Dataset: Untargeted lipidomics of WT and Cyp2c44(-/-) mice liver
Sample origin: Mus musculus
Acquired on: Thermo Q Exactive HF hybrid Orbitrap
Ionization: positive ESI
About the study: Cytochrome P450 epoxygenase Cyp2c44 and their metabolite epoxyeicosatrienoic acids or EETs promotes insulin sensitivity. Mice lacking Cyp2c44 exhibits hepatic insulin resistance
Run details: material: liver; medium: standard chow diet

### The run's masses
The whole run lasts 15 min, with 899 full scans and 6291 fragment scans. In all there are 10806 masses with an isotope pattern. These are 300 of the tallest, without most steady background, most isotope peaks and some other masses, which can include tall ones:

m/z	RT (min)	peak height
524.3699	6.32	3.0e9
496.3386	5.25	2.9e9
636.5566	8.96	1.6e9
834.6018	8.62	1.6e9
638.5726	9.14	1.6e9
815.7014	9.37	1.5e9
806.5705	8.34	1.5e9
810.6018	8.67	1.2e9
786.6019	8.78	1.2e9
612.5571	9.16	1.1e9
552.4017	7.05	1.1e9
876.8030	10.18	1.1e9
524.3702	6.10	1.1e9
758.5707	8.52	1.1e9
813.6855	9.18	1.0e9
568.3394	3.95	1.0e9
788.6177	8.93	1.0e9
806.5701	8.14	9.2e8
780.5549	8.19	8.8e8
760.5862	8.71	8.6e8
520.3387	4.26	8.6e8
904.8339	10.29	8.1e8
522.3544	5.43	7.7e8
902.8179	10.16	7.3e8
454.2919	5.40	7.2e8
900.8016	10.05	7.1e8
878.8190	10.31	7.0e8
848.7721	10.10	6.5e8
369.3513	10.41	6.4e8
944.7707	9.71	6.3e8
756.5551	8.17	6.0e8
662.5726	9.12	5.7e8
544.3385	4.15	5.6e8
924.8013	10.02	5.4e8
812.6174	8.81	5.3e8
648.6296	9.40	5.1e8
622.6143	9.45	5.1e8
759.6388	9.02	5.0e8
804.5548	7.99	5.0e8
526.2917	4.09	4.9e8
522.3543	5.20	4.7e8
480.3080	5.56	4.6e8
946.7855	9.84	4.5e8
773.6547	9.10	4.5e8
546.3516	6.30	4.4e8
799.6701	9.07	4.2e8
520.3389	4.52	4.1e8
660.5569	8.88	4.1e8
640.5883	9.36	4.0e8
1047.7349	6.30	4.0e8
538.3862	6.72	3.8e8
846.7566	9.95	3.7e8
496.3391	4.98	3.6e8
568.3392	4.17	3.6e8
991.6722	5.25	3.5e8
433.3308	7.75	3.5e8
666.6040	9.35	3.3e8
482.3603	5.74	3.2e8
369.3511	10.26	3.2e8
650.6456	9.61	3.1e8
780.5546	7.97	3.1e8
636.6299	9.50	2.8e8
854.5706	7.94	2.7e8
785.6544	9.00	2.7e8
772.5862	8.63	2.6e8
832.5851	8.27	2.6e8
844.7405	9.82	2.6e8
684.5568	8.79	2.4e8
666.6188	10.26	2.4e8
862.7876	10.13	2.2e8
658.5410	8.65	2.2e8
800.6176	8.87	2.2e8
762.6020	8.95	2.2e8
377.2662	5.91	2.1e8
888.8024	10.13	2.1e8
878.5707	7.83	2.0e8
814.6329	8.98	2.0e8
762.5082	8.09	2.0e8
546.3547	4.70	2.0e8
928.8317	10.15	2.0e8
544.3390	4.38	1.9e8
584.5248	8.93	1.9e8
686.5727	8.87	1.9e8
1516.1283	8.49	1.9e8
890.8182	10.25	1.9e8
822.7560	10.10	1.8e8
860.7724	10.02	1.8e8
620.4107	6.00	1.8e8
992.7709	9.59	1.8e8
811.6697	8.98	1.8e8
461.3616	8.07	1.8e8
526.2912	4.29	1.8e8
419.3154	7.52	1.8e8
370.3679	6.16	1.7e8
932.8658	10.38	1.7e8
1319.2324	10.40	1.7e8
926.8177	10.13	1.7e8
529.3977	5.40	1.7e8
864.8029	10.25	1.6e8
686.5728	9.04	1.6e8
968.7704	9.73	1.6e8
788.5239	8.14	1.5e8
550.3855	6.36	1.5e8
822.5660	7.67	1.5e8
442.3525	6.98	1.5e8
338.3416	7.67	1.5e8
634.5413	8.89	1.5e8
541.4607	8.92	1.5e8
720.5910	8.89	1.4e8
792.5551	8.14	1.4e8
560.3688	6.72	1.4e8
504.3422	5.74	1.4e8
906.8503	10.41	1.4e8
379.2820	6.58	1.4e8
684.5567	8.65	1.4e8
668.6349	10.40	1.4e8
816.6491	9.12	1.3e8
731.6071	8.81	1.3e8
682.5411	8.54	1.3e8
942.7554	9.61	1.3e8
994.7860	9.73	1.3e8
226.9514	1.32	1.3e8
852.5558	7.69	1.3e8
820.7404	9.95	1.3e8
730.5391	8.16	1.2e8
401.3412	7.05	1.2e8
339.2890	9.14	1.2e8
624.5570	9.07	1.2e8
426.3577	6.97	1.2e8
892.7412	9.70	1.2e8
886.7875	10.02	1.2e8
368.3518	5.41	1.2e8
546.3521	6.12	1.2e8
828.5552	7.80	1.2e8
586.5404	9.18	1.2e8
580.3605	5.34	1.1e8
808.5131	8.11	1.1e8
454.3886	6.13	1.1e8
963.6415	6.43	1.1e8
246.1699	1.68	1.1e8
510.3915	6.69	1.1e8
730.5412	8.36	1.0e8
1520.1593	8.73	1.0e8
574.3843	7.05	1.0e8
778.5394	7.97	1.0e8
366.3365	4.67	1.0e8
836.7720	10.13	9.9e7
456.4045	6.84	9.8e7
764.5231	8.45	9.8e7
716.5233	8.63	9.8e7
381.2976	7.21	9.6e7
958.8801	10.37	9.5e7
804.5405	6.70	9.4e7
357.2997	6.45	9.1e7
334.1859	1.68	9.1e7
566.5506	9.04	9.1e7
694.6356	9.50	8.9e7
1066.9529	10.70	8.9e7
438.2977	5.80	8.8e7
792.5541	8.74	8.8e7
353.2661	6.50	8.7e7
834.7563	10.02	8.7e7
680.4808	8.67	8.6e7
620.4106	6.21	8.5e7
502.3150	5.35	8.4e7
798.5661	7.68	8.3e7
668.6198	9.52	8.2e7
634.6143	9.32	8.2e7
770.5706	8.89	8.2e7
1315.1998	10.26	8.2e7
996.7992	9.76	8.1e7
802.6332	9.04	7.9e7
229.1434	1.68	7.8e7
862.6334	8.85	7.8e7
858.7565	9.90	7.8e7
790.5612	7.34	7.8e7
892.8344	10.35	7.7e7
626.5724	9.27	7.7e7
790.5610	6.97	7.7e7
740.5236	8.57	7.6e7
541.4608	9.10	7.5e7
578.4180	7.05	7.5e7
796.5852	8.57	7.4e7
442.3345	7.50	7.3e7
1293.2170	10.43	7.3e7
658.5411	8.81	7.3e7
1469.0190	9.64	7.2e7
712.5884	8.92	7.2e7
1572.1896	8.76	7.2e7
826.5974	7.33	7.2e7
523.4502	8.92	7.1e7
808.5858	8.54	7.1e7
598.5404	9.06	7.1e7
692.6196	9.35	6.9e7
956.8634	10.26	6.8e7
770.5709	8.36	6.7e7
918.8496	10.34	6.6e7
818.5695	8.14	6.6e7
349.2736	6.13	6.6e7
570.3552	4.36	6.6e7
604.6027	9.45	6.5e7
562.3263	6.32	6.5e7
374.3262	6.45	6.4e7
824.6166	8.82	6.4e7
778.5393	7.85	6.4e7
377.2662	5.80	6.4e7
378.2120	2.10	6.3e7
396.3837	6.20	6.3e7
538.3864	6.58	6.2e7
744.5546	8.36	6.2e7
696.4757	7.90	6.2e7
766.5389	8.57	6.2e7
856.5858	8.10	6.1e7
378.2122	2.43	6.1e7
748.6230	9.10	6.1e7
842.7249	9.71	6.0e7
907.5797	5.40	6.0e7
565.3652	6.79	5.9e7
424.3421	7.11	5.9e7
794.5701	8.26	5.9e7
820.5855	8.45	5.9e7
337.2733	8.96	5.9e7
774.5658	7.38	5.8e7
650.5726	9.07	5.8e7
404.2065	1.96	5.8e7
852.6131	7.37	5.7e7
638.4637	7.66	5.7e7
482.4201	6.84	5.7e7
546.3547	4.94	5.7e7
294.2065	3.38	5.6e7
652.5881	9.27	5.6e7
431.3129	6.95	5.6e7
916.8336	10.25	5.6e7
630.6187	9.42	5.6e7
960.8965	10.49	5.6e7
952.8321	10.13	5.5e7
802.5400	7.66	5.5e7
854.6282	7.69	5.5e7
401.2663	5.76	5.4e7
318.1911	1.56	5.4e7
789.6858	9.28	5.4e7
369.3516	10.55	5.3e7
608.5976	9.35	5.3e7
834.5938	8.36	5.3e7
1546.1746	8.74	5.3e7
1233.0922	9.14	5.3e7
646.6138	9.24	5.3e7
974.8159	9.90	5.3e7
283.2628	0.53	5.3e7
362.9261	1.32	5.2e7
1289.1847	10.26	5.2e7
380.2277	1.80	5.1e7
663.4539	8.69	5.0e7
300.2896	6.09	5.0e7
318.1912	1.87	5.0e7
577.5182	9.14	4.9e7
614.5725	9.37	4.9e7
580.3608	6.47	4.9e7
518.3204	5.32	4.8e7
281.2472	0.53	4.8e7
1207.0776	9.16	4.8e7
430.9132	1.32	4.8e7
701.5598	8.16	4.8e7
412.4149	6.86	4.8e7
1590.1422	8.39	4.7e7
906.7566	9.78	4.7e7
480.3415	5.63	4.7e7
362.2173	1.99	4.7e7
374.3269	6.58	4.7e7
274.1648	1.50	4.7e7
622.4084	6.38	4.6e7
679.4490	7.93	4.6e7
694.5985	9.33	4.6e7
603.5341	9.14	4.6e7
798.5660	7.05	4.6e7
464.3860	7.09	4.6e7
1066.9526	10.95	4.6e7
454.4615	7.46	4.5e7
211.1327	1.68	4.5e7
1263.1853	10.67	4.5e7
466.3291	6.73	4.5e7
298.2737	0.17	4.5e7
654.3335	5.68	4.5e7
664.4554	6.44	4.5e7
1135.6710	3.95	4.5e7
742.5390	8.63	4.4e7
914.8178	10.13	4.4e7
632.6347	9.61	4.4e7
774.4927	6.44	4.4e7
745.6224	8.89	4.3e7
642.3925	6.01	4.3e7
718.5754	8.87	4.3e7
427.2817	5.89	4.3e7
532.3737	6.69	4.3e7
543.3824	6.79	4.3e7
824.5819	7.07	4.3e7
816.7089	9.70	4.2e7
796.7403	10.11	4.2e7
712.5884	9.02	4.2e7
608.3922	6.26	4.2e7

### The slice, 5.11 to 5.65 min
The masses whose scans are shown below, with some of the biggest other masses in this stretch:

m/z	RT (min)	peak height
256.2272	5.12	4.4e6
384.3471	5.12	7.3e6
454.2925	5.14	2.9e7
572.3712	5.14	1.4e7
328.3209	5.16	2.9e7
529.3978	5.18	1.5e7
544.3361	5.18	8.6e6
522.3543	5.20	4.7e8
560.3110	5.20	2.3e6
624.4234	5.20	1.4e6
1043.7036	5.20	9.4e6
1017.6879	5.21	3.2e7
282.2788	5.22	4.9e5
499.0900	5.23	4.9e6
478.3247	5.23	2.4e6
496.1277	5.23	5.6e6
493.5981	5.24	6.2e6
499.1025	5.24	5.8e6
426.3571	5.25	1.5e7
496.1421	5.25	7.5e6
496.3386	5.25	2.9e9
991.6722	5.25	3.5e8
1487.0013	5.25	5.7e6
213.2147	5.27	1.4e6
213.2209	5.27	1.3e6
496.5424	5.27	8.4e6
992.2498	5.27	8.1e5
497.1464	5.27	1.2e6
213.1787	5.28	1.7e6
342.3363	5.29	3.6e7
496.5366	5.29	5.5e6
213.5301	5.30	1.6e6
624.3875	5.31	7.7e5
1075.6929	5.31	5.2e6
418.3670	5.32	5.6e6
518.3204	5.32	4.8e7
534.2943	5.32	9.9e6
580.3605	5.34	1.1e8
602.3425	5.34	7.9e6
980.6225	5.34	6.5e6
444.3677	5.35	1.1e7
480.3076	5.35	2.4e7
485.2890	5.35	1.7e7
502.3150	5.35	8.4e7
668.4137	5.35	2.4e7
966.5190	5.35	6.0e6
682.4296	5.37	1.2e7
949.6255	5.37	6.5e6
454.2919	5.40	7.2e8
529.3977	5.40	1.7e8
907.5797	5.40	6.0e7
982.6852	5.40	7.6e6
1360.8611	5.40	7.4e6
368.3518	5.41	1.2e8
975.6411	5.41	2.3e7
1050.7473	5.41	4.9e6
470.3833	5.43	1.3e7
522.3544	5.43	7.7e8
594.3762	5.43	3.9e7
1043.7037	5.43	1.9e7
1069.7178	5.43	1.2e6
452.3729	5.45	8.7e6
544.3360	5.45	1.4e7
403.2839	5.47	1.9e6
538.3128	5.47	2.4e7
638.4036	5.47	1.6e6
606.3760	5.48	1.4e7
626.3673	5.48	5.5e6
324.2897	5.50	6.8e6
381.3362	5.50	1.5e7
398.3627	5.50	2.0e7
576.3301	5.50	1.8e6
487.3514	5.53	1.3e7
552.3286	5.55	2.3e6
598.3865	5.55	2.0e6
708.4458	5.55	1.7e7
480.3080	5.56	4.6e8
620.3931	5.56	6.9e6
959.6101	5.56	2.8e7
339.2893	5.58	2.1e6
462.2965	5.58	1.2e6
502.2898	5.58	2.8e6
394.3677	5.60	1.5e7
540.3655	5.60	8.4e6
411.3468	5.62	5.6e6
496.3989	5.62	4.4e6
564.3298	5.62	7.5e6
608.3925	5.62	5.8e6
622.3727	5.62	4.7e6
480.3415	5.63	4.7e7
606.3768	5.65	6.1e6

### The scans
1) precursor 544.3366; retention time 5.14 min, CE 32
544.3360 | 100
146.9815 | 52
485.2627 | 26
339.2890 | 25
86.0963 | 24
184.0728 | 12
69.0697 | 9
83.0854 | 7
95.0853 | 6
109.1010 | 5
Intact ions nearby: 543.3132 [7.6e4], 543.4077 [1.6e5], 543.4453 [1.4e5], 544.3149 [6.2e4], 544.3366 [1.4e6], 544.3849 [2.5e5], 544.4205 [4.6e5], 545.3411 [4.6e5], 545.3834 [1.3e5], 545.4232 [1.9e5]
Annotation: Likely the lipid LPC 18:1 (C26H52NO7P, [M+Na]+). Estimated probability 0.90.
Annotated peaks:
69.0697 = C5H9+
83.0854 = C6H11+
86.0963 = C5H12N+
95.0853 = C7H11+
109.1010 = C8H13+
146.9815 = C2H5NaO4P+
339.2890 = C21H39O3+
485.2627 = C23H43NaO7P+ (loss of C3H9N)
544.3360 = C26H52NNaO7P+ precursor

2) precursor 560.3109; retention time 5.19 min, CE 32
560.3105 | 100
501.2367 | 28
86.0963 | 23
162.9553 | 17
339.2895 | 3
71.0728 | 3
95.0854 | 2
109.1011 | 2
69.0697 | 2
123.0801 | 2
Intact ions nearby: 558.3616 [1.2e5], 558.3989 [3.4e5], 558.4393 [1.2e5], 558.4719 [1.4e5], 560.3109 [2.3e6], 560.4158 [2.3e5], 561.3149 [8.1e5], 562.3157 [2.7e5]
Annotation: Elutes with scan 1, and together they fit one molecule, C26H52NO7P, as [M+Na]+ there and [M+K]+ here. Likely the lipid LPC 18:1 (C26H52NO7P, [M+K]+). Another ion of the same compound would help confirm this. Estimated probability 0.82.
Annotated peaks:
69.0697 = C5H9+
86.0963 = C5H12N+
95.0854 = C7H11+
109.1011 = C8H13+
162.9553 = C2H5KO4P+
339.2895 = C21H39O3+
501.2367 = C23H43KO7P+ (loss of C3H9N)
560.3105 = C26H52KNO7P+ precursor

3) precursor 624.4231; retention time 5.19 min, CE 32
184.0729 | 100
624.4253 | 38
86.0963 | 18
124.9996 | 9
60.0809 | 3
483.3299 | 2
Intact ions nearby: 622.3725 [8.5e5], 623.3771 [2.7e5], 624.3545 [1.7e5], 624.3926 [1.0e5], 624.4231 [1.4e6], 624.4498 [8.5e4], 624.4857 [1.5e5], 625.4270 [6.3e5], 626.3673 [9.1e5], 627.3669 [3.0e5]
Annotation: Ranked ion formulas (unconfirmed): C31H63NO9P+ 0.62. The first would be C31H62NO9P as [M+H]+. If C31H63NO9P+: assigned ions: 184.0729 C5H15NO4P+, 124.9996 C2H6O4P+, 86.0963 C5H12N+. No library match.

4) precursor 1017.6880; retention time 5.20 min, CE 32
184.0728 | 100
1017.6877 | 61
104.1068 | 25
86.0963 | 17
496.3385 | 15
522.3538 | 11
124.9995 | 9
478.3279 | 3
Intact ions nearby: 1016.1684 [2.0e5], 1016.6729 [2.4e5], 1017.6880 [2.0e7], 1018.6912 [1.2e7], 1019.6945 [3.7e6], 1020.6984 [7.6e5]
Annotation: Fragments with one fitting formula: 104.1068 C5H14NO+, 86.0963 C5H12N+. Often a marker: 104.1068 (choline); isomers are possible. No confident formula. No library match.

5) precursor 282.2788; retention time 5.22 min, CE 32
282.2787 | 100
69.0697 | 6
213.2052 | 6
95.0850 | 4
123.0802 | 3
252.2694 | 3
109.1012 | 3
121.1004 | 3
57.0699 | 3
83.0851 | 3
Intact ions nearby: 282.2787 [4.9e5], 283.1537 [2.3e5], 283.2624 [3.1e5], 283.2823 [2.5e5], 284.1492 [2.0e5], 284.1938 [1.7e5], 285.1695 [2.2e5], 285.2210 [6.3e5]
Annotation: Fragments with one fitting formula: 109.1012 C8H13+, 95.0850 C7H11+, 83.0851 C6H11+, 69.0697 C5H9+, 57.0699 C4H9+. No confident formula. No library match.

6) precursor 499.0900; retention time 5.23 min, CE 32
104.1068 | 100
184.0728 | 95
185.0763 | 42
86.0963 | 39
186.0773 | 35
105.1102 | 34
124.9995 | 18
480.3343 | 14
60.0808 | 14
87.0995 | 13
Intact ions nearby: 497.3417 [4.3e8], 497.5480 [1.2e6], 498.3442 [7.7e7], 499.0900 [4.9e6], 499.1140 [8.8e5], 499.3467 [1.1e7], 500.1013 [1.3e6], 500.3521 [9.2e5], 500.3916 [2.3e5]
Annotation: Fragments with one fitting formula: 104.1068 C5H14NO+, 86.0963 C5H12N+, 60.0808 C3H10N+. Often a marker: 104.1068 (choline); isomers are possible. No confident formula. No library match. The spectrum may be mixed.

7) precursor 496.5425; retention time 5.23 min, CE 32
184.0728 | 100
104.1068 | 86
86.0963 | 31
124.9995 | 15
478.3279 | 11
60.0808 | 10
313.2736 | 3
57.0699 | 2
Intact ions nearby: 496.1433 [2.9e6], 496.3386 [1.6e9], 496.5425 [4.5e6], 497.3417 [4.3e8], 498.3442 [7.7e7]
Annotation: Fragments with one fitting formula: 104.1068 C5H14NO+, 86.0963 C5H12N+, 60.0808 C3H10N+. Often a marker: 104.1068 (choline); isomers are possible. No confident formula. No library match. The spectrum may be mixed.

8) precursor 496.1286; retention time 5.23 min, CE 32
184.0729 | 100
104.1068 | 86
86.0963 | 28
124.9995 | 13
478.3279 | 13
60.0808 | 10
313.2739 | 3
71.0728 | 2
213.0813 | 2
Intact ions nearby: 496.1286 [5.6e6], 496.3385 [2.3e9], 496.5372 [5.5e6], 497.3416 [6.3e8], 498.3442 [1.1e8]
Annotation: Fragments with one fitting formula: 104.1068 C5H14NO+, 86.0963 C5H12N+, 60.0808 C3H10N+. Often a marker: 104.1068 (choline); isomers are possible. Ranked ion formulas (unconfirmed): C22H28NO8P2+ 0.14. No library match. The spectrum may be mixed.

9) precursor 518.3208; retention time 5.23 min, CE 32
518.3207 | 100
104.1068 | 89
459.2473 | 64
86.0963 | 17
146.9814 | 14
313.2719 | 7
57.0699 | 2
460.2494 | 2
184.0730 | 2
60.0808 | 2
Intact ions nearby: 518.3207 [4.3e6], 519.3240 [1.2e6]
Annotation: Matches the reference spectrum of LPC 16:0: C24H50NO7P, ion [M+Na]+. (lysophosphatidylcholine).
Annotated peaks:
86.0963 = C5H12N+
104.1068 = C5H14NO+
146.9814 = C2H5NaO4P+
313.2719 = C19H37O3+
459.2473 = C21H41NaO7P+ (loss of C3H9N)
518.3207 = C24H50NNaO7P+ precursor

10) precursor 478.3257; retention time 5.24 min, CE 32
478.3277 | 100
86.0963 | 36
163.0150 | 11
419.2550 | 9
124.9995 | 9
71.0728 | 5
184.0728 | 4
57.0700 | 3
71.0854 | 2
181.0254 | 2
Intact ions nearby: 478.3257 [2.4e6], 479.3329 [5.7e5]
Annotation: Likely the lipid LPC 16:0 (C24H50NO7P, [M+H-H2O]+). Estimated probability 0.82.
Annotated peaks:
57.0700 = C4H9+
71.0854 = C5H11+
86.0963 = C5H12N+
124.9995 = C2H6O4P+
163.0150 = C5H8O4P+
181.0254 = C5H10O5P+
184.0728 = C5H15NO4P+
419.2550 = C21H40O6P+ (loss of C3H9N)
478.3277 = C24H49NO6P+ precursor

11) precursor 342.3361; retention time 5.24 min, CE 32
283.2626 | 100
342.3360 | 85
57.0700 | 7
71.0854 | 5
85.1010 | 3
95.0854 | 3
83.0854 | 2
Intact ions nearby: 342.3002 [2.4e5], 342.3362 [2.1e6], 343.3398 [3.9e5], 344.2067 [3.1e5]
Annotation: [M]+ of C21H44NO2; probably hexadecanoylcholine, CCCCCCCCCCCCCCCC(=O)OCC[N+](C)(C)C or a near isomer. Estimated probability 0.71. Likely class: Organonitrogen compounds.
Annotated peaks:
57.0700 = C4H9+
71.0854 = C5H11+
283.2626 = C18H35O2+ (loss of C3H9N)
342.3360 = C21H44NO2+ precursor

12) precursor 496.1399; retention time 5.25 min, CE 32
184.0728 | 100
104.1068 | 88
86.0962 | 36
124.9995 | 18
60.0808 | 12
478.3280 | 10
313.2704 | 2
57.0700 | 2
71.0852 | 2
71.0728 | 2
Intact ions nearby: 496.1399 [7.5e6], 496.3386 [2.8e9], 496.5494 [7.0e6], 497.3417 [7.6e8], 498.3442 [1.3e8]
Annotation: Fragments with one fitting formula: 104.1068 C5H14NO+, 86.0962 C5H12N+, 60.0808 C3H10N+. Often a marker: 104.1068 (choline); isomers are possible. Ranked ion formulas (unconfirmed): C20H27NNaO12+ 0.26. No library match. The spectrum may be mixed.

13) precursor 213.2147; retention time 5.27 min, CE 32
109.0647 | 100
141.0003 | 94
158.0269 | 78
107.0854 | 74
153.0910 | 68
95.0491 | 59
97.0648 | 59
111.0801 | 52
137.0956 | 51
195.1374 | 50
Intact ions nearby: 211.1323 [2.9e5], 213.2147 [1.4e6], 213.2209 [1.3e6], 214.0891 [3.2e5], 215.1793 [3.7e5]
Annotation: No confident formula. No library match.

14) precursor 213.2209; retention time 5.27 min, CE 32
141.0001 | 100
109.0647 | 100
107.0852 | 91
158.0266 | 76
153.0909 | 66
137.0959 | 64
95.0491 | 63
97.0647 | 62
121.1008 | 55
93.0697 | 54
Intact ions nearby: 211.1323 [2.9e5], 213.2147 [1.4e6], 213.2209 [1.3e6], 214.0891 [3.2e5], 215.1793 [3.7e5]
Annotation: Ion formula probably C14H29O+. This spectrum alone may not be enough to confirm it. Much of the strong signal is not assigned to this ion. The spectrum may be mixed.

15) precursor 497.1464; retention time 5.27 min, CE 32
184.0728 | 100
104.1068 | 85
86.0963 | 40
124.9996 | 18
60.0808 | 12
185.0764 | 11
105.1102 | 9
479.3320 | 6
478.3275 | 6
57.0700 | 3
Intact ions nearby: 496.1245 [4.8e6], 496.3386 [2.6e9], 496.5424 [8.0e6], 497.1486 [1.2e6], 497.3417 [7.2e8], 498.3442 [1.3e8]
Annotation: Fragments with one fitting formula: 104.1068 C5H14NO+, 86.0963 C5H12N+, 60.0808 C3H10N+. Often a marker: 104.1068 (choline); isomers are possible. No confident formula. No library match. The spectrum may be mixed.

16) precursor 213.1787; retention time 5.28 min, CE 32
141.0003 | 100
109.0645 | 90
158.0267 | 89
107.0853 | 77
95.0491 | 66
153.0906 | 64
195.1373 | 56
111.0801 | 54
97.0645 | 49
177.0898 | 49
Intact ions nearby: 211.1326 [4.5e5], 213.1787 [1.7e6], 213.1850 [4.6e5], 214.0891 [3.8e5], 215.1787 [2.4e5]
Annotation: No confident formula. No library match.

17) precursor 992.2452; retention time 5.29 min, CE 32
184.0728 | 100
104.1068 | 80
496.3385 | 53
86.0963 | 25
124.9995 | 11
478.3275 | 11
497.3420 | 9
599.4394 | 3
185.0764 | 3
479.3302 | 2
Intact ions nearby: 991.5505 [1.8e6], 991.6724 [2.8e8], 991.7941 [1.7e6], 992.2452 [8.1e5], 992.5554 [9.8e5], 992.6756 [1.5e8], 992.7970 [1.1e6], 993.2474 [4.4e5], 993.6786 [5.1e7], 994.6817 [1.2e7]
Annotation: Fragments with one fitting formula: 104.1068 C5H14NO+, 86.0963 C5H12N+. Often a marker: 104.1068 (choline); isomers are possible. No confident formula. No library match. The spectrum may be mixed.

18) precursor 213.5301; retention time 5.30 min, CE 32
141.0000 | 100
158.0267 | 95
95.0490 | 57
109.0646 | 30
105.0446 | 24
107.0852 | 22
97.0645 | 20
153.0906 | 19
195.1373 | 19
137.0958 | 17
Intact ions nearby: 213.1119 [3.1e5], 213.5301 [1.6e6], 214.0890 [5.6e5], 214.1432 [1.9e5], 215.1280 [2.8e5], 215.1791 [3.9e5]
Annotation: No confident formula. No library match.

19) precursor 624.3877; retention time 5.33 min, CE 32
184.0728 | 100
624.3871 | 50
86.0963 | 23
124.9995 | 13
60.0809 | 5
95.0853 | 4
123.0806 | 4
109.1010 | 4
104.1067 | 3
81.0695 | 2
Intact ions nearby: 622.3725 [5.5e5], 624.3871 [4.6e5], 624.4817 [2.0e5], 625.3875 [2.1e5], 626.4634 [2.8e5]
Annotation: A weak lead: PC 22:1;O2, C30H58NO10P, [M+H]+. Estimated probability 0.84.
Annotated peaks:
60.0809 = C3H10N+
86.0963 = C5H12N+
95.0853 = C7H11+
124.9995 = C2H6O4P+
184.0728 = C5H15NO4P+
624.3871 = C30H59NO10P+ precursor

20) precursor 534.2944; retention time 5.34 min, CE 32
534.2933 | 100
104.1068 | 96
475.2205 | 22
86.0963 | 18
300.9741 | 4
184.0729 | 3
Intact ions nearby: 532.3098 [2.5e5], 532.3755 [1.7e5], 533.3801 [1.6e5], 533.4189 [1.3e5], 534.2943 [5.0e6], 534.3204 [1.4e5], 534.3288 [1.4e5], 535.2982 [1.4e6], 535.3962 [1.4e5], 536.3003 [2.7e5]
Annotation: Elutes with scan 9, and the two masses fit one molecule, C24H50NO7P, as [M+Na]+ there and [M+K]+ here. Likely the lipid LPC 16:0 (C24H50NO7P, [M+K]+). Estimated probability 0.81.
Annotated peaks:
86.0963 = C5H12N+
104.1068 = C5H14NO+
475.2205 = C21H41KO7P+ (loss of C3H9N)
534.2933 = C24H50KNO7P+ precursor

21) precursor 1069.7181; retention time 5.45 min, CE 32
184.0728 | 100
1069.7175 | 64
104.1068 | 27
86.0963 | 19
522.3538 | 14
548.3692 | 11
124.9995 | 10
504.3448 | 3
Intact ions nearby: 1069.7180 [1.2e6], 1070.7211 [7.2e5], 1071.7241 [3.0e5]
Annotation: Fragments with one fitting formula: 104.1068 C5H14NO+, 86.0963 C5H12N+. Often a marker: 104.1068 (choline); isomers are possible. No confident formula. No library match.

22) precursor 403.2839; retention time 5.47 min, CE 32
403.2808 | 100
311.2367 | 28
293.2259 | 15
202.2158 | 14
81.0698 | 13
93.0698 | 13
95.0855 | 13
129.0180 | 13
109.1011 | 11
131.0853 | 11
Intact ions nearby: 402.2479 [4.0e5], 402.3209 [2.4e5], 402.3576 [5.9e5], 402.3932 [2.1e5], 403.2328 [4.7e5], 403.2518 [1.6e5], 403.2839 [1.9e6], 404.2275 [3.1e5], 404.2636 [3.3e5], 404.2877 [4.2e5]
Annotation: Likely the lipid MG 22:6 (C25H38O4, [M+H]+). Estimated probability 0.73.
Annotated peaks:
81.0698 = C6H9+
93.0698 = C7H9+
95.0855 = C7H11+
109.1011 = C8H13+
129.0180 = C5H5O4+
131.0853 = C10H11+
293.2259 = C22H29+
311.2367 = C22H31O+ (loss of C3H8O3)
403.2808 = C25H39O4+ precursor

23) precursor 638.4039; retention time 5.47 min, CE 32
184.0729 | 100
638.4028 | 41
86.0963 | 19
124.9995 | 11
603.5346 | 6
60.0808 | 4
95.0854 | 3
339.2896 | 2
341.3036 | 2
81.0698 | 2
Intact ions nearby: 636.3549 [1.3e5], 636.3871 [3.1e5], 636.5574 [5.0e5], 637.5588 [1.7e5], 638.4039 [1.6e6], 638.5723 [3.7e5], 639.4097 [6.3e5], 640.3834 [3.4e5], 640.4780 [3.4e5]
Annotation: A weak lead: PC 23:1;O2, C31H60NO10P, [M+H]+. Estimated probability 0.62.
Annotated peaks:
60.0808 = C3H10N+
86.0963 = C5H12N+
124.9995 = C2H6O4P+
184.0729 = C5H15NO4P+
638.4028 = C31H61NO10P+ precursor

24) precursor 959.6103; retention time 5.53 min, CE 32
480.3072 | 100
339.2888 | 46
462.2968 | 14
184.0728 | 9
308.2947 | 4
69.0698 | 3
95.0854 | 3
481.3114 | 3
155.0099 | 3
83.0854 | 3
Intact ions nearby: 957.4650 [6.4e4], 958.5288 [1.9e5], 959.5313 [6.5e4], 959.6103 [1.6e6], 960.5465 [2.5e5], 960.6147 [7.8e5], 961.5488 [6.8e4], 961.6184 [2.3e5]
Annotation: Composition C46H93N2O14P2+; not identified further. Estimated probability 0.94. Likely class: Glycerophospholipids.
Annotated peaks:
184.0728 = C5H15NO4P+
308.2947 = C20H38NO+
339.2888 = C21H39O3+

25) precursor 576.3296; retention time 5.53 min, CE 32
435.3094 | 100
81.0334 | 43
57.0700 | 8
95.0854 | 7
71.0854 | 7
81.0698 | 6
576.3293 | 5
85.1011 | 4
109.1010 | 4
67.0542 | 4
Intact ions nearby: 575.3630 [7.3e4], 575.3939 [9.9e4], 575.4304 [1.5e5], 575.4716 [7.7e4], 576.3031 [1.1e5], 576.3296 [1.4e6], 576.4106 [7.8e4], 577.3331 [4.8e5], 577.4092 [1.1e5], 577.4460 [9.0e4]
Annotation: Composition C28H51NO9P+; not identified further. Estimated probability 0.90. Likely class: Glycerophospholipids.
Annotated peaks:
57.0700 = C4H9+
71.0854 = C5H11+
81.0334 = C5H5O+
81.0698 = C6H9+
85.1011 = C6H13+
95.0854 = C7H11+
435.3094 = C26H43O5+ (loss of C2H8NO4P)
576.3293 = C28H51NO9P+ precursor

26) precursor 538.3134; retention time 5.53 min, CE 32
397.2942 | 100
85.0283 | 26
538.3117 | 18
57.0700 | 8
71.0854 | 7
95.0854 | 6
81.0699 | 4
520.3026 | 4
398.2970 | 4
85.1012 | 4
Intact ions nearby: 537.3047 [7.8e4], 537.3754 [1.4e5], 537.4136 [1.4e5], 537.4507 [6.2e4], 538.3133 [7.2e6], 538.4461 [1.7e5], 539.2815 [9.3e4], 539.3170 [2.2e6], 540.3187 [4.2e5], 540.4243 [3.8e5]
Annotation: Composition C25H49NO9P+; not identified further. Estimated probability 0.95. Likely class: Glycerophospholipids.
Annotated peaks:
57.0700 = C4H9+
71.0854 = C5H11+
81.0699 = C6H9+
85.0283 = C4H5O2+
95.0854 = C7H11+
397.2942 = C23H41O5+ (loss of C2H8NO4P)
538.3117 = C25H49NO9P+ precursor

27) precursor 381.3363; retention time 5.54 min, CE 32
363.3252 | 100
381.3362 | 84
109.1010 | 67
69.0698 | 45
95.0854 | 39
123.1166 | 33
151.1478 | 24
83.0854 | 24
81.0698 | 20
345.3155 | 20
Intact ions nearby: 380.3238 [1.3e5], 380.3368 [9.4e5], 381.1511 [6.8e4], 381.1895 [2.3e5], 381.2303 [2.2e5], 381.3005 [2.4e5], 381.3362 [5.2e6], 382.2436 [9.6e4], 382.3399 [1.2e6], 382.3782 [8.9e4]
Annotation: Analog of FA 22:1; mass difference +42.0106, +C2H2O. Ion C24H45O3+, neutral C24H44O3. The link is tentative.
Annotated peaks:
69.0698 = C5H9+
81.0698 = C6H9+
83.0854 = C6H11+
95.0854 = C7H11+
109.1010 = C8H13+
151.1478 = C11H19+
345.3155 = C24H41O+ (loss of 2 H2O)
363.3252 = C24H43O2+ (loss of H2O)
381.3362 = C24H45O3+ precursor

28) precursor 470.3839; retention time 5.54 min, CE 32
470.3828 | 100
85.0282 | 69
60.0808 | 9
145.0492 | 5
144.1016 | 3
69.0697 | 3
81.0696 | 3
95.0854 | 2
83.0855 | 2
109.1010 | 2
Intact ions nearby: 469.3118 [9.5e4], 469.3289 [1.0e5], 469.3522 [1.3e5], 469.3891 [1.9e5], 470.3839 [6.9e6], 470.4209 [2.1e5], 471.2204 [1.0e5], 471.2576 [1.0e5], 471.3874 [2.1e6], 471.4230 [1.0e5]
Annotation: acylcarnitine; CAR 20:1;O; C27H51NO5; [M+H]+. The places of the oxygens and of any double bond are not determined.
Annotated peaks:
60.0808 = C3H10N+
69.0697 = C5H9+
85.0282 = C4H5O2+
144.1016 = C7H14NO2+
145.0492 = C6H9O4+
470.3828 = C27H52NO5+ precursor

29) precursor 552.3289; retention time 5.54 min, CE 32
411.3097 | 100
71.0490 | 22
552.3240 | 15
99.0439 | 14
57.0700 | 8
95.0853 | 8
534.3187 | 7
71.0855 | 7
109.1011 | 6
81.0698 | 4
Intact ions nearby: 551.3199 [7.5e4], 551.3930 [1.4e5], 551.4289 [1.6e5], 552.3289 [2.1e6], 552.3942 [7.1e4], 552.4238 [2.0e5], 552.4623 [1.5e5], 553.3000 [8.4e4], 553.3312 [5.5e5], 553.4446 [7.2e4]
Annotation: Composition C26H51NO9P+; not identified further. Estimated probability 0.97. Likely class: Glycerophospholipids.
Annotated peaks:
57.0700 = C4H9+
71.0490 = C4H7O+
71.0855 = C5H11+
81.0698 = C6H9+
95.0853 = C7H11+
99.0439 = C5H7O2+
109.1011 = C8H13+
411.3097 = C24H43O5+ (loss of C2H8NO4P)
534.3187 = C26H49NO8P+ (loss of H2O)
552.3240 = C26H51NO9P+ precursor

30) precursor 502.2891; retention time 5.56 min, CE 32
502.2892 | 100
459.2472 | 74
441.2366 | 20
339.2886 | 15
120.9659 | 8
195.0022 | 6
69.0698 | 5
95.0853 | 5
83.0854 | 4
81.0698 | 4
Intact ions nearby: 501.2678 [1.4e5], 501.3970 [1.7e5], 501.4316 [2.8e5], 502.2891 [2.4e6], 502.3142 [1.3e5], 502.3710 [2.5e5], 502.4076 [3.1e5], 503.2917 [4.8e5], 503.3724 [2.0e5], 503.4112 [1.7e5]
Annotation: [M+Na]+ of C23H46NO7P. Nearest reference: LPE 18:1; the fit is partial. Double-bond position and branching are not determined. Class: lysophosphatidylethanolamine.
Annotated peaks:
81.0698 = C6H9+
83.0854 = C6H11+
95.0853 = C7H11+
195.0022 = C3H9NaO6P+
441.2366 = C21H39NaO6P+ (loss of C2H7NO)
459.2472 = C21H41NaO7P+ (loss of C2H5N)
502.2892 = C23H46NNaO7P+ precursor

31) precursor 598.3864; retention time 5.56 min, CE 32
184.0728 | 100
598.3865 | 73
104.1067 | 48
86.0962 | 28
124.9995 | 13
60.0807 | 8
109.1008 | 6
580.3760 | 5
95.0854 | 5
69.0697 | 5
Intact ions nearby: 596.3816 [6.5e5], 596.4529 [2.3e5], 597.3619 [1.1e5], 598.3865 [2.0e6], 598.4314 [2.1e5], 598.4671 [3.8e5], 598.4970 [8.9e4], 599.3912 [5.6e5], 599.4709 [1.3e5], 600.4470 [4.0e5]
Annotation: [M+H]+ of LPC 24:5, C32H56NO7P (rule-based lipid annotation).
Annotated peaks:
60.0807 = C3H10N+
69.0697 = C5H9+
86.0962 = C5H12N+
95.0854 = C7H11+
104.1067 = C5H14NO+
109.1008 = C8H13+
124.9995 = C2H6O4P+
184.0728 = C5H15NO4P+
580.3760 = C32H55NO6P+ (loss of H2O)
598.3865 = C32H57NO7P+ precursor

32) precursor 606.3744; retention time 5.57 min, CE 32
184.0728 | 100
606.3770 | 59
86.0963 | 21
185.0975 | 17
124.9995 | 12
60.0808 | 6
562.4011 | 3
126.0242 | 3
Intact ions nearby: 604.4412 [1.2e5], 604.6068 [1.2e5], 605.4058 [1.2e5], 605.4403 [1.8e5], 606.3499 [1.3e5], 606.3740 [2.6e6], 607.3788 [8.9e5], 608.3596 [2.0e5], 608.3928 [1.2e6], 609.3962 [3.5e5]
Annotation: A weak lead: PC 22:2;O, C30H56NO9P, [M+H]+. This scan alone may not settle the call. Estimated probability 0.52.
Annotated peaks:
60.0808 = C3H10N+
86.0963 = C5H12N+
124.9995 = C2H6O4P+
184.0728 = C5H15NO4P+
606.3770 = C30H57NO9P+ precursor

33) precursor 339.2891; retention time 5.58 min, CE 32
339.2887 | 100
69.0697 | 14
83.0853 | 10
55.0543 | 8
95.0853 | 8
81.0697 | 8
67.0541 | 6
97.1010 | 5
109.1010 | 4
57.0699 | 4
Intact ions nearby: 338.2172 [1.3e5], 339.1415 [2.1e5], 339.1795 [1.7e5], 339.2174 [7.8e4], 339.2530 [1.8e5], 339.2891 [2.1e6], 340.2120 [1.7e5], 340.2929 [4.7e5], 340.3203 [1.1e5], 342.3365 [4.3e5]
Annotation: Composition C21H39O3+; not identified further. Estimated probability 1.00. Likely class: Glycerolipids.
Annotated peaks:
55.0543 = C4H7+
57.0699 = C4H9+
67.0541 = C5H7+
69.0697 = C5H9+
81.0697 = C6H9+
83.0853 = C6H11+
95.0853 = C7H11+
97.1010 = C7H13+
109.1010 = C8H13+
339.2887 = C21H39O3+ precursor

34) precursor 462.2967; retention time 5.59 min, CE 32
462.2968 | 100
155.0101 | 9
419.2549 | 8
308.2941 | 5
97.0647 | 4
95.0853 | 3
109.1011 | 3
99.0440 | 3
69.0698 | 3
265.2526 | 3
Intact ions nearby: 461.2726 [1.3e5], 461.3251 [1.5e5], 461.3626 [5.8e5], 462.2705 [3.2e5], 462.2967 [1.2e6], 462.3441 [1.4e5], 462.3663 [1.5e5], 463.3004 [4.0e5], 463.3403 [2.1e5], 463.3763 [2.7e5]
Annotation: Appears at about the same time as scan 24, which has this ion among its fragments, so it may be a piece formed before the scan. From this scan alone: Fragments with one fitting formula: 109.1011 C8H13+, 95.0853 C7H11+, 69.0698 C5H9+. Ranked ion formulas (unconfirmed): C23H45NO6P+ 0.38. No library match.

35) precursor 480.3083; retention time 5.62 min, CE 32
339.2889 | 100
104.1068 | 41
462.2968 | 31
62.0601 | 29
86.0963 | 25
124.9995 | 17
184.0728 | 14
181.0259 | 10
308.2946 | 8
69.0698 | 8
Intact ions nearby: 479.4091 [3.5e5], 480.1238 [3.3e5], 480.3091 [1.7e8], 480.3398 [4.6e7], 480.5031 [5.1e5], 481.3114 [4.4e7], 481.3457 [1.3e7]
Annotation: Elutes with scan 30, and together they fit one molecule, C23H46NO7P, as [M+Na]+ there and [M+H]+ here. The ion is then C23H47NO7P+.
Annotated peaks:
62.0601 = C2H8NO+
69.0698 = C5H9+
86.0963 = C5H12N+
104.1068 = C5H14NO+
124.9995 = C2H6O4P+
181.0259 = C5H10O5P+
184.0728 = C5H15NO4P+
308.2946 = C20H38NO+ (loss of C3H9O6P)
339.2889 = C21H39O3+ (loss of C2H8NO4P)
462.2968 = C23H45NO6P+ (loss of H2O)

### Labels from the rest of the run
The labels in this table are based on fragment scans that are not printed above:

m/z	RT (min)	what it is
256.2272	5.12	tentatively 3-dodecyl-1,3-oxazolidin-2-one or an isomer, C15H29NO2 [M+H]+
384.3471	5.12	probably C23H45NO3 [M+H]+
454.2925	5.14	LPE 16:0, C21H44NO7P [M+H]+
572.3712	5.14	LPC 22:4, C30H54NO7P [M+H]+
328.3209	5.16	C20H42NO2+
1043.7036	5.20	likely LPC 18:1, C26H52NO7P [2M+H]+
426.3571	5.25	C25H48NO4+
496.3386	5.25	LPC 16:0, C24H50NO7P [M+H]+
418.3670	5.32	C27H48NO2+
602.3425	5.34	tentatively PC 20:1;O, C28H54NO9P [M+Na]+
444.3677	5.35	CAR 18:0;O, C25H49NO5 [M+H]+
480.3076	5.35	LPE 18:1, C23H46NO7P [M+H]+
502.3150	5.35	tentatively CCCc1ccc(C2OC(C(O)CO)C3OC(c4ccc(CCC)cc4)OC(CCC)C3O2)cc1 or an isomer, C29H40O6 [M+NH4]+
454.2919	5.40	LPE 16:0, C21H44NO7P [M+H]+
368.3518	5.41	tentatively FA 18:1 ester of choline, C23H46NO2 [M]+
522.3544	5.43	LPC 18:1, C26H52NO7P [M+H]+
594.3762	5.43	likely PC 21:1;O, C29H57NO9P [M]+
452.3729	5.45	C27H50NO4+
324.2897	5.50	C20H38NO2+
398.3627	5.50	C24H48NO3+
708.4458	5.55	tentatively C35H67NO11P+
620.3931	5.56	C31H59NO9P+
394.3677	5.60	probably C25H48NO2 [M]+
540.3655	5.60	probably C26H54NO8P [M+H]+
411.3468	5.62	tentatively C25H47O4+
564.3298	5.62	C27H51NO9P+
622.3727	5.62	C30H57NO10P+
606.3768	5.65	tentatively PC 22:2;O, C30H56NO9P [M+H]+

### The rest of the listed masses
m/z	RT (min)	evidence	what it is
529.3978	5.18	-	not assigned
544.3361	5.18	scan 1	likely LPC 18:1, C26H52NO7P [M+Na]+
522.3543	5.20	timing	probably [M+H]+ of the molecule that gives 544.3361 (likely LPC 18:1)
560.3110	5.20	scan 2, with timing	probably [M+K]+ of the molecule that gives 544.3361 (likely LPC 18:1)
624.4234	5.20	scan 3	not assigned
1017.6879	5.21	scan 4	not assigned
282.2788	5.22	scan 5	not assigned
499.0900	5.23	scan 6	not assigned
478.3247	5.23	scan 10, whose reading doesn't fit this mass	not assigned
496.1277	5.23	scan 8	not assigned
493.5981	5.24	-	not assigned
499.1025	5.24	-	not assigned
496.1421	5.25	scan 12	not assigned
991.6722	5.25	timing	probably [2M+H]+ of the molecule that gives 496.3386 (LPC 16:0)
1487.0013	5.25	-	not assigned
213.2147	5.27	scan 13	not assigned
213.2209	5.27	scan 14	tentatively C14H29O+ (the spectrum may be mixed)
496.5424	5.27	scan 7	not assigned
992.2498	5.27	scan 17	not assigned
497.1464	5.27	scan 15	not assigned
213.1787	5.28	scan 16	not assigned
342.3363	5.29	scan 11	likely hexadecanoylcholine or an isomer, C21H44NO2 [M]+
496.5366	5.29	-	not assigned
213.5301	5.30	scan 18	not assigned
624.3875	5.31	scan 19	tentatively PC 22:1;O2, C30H58NO10P [M+H]+
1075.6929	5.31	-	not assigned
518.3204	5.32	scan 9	putatively LPC 16:0, C24H50NO7P [M+Na]+
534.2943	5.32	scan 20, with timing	probably [M+K]+ of the molecule that gives 518.3204 (putatively LPC 16:0)
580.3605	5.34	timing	probably [M+H]+ of the molecule that gives 602.3425 (tentatively PC 20:1;O)
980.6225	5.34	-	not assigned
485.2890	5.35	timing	probably [M+H]+ of the molecule that gives 502.3150 (C29H40O6)
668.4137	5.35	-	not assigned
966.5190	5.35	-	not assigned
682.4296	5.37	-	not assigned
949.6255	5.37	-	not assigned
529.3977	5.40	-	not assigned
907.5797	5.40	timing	probably [2M+H]+ of the molecule that gives 454.2919 (LPE 16:0)
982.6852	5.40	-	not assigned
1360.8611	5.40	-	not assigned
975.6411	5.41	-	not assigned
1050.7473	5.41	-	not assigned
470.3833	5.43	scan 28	CAR 20:1;O, C27H51NO5 [M+H]+
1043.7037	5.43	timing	probably [2M+H]+ of the molecule that gives 522.3544 (LPC 18:1)
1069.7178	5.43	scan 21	not assigned
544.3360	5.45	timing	probably [M+Na]+ of the molecule that gives 522.3544 (LPC 18:1)
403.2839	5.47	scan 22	likely MG 22:6, C25H38O4 [M+H]+
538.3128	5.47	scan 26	C25H49NO9P+
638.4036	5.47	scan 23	tentatively PC 23:1;O2, C31H60NO10P [M+H]+
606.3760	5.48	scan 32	tentatively PC 22:2;O, C30H56NO9P [M+H]+
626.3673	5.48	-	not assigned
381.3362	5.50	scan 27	C24H45O3+
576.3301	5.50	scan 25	C28H51NO9P+
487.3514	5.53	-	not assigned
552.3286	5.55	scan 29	C26H51NO9P+
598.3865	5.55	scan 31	LPC 24:5, C32H56NO7P [M+H]+
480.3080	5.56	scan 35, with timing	probably [M+H]+ of the molecule that gives 502.2898 (tentatively LPE 18:1 or an isomer)
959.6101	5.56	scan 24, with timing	probably [2M+H]+ of the molecule that gives 502.2898 (tentatively LPE 18:1 or an isomer)
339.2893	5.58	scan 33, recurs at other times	C21H39O3+ (perhaps background, or a peak's tail)
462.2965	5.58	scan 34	not assigned
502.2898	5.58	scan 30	tentatively LPE 18:1 or an isomer, C23H46NO7P [M+Na]+
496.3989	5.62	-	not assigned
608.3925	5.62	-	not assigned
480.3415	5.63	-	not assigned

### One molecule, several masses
- At 5.18 min, 3 masses probably come from one molecule, likely LPC 18:1 (C26H52NO7P): 544.3361 [M+Na]+, 522.3543 [M+H]+ and 560.3110 [M+K]+.
- At 5.25 min, 2 masses probably come from one molecule, LPC 16:0 (C24H50NO7P): 496.3386 [M+H]+ and 991.6722 [2M+H]+.
- At 5.32 min, 2 masses probably come from one molecule, putatively LPC 16:0 (C24H50NO7P): 518.3204 [M+Na]+ and 534.2943 [M+K]+.
- At 5.34 min, 2 masses probably come from one molecule, tentatively PC 20:1;O (C28H54NO9P): 602.3425 [M+Na]+ and 580.3605 [M+H]+.
- At 5.35 min, 2 masses probably come from one molecule, tentatively CCCc1ccc(C2OC(C(O)CO)C3OC(c4ccc(CCC)cc4)OC(CCC)C3O2)cc1 or an isomer (C29H40O6): 502.3150 [M+NH4]+ and 485.2890 [M+H]+.
- At 5.40 min, 2 masses probably come from one molecule, LPE 16:0 (C21H44NO7P): 454.2919 [M+H]+ and 907.5797 [2M+H]+.
- At 5.43 min, 3 masses probably come from one molecule, LPC 18:1 (C26H52NO7P): 522.3544 [M+H]+, 544.3360 [M+Na]+ and 1043.7037 [2M+H]+.
- At 5.58 min, 3 masses probably come from one molecule, tentatively LPE 18:1 or an isomer (C23H46NO7P): 502.2898 [M+Na]+, 480.3080 [M+H]+ and 959.6101 [2M+H]+.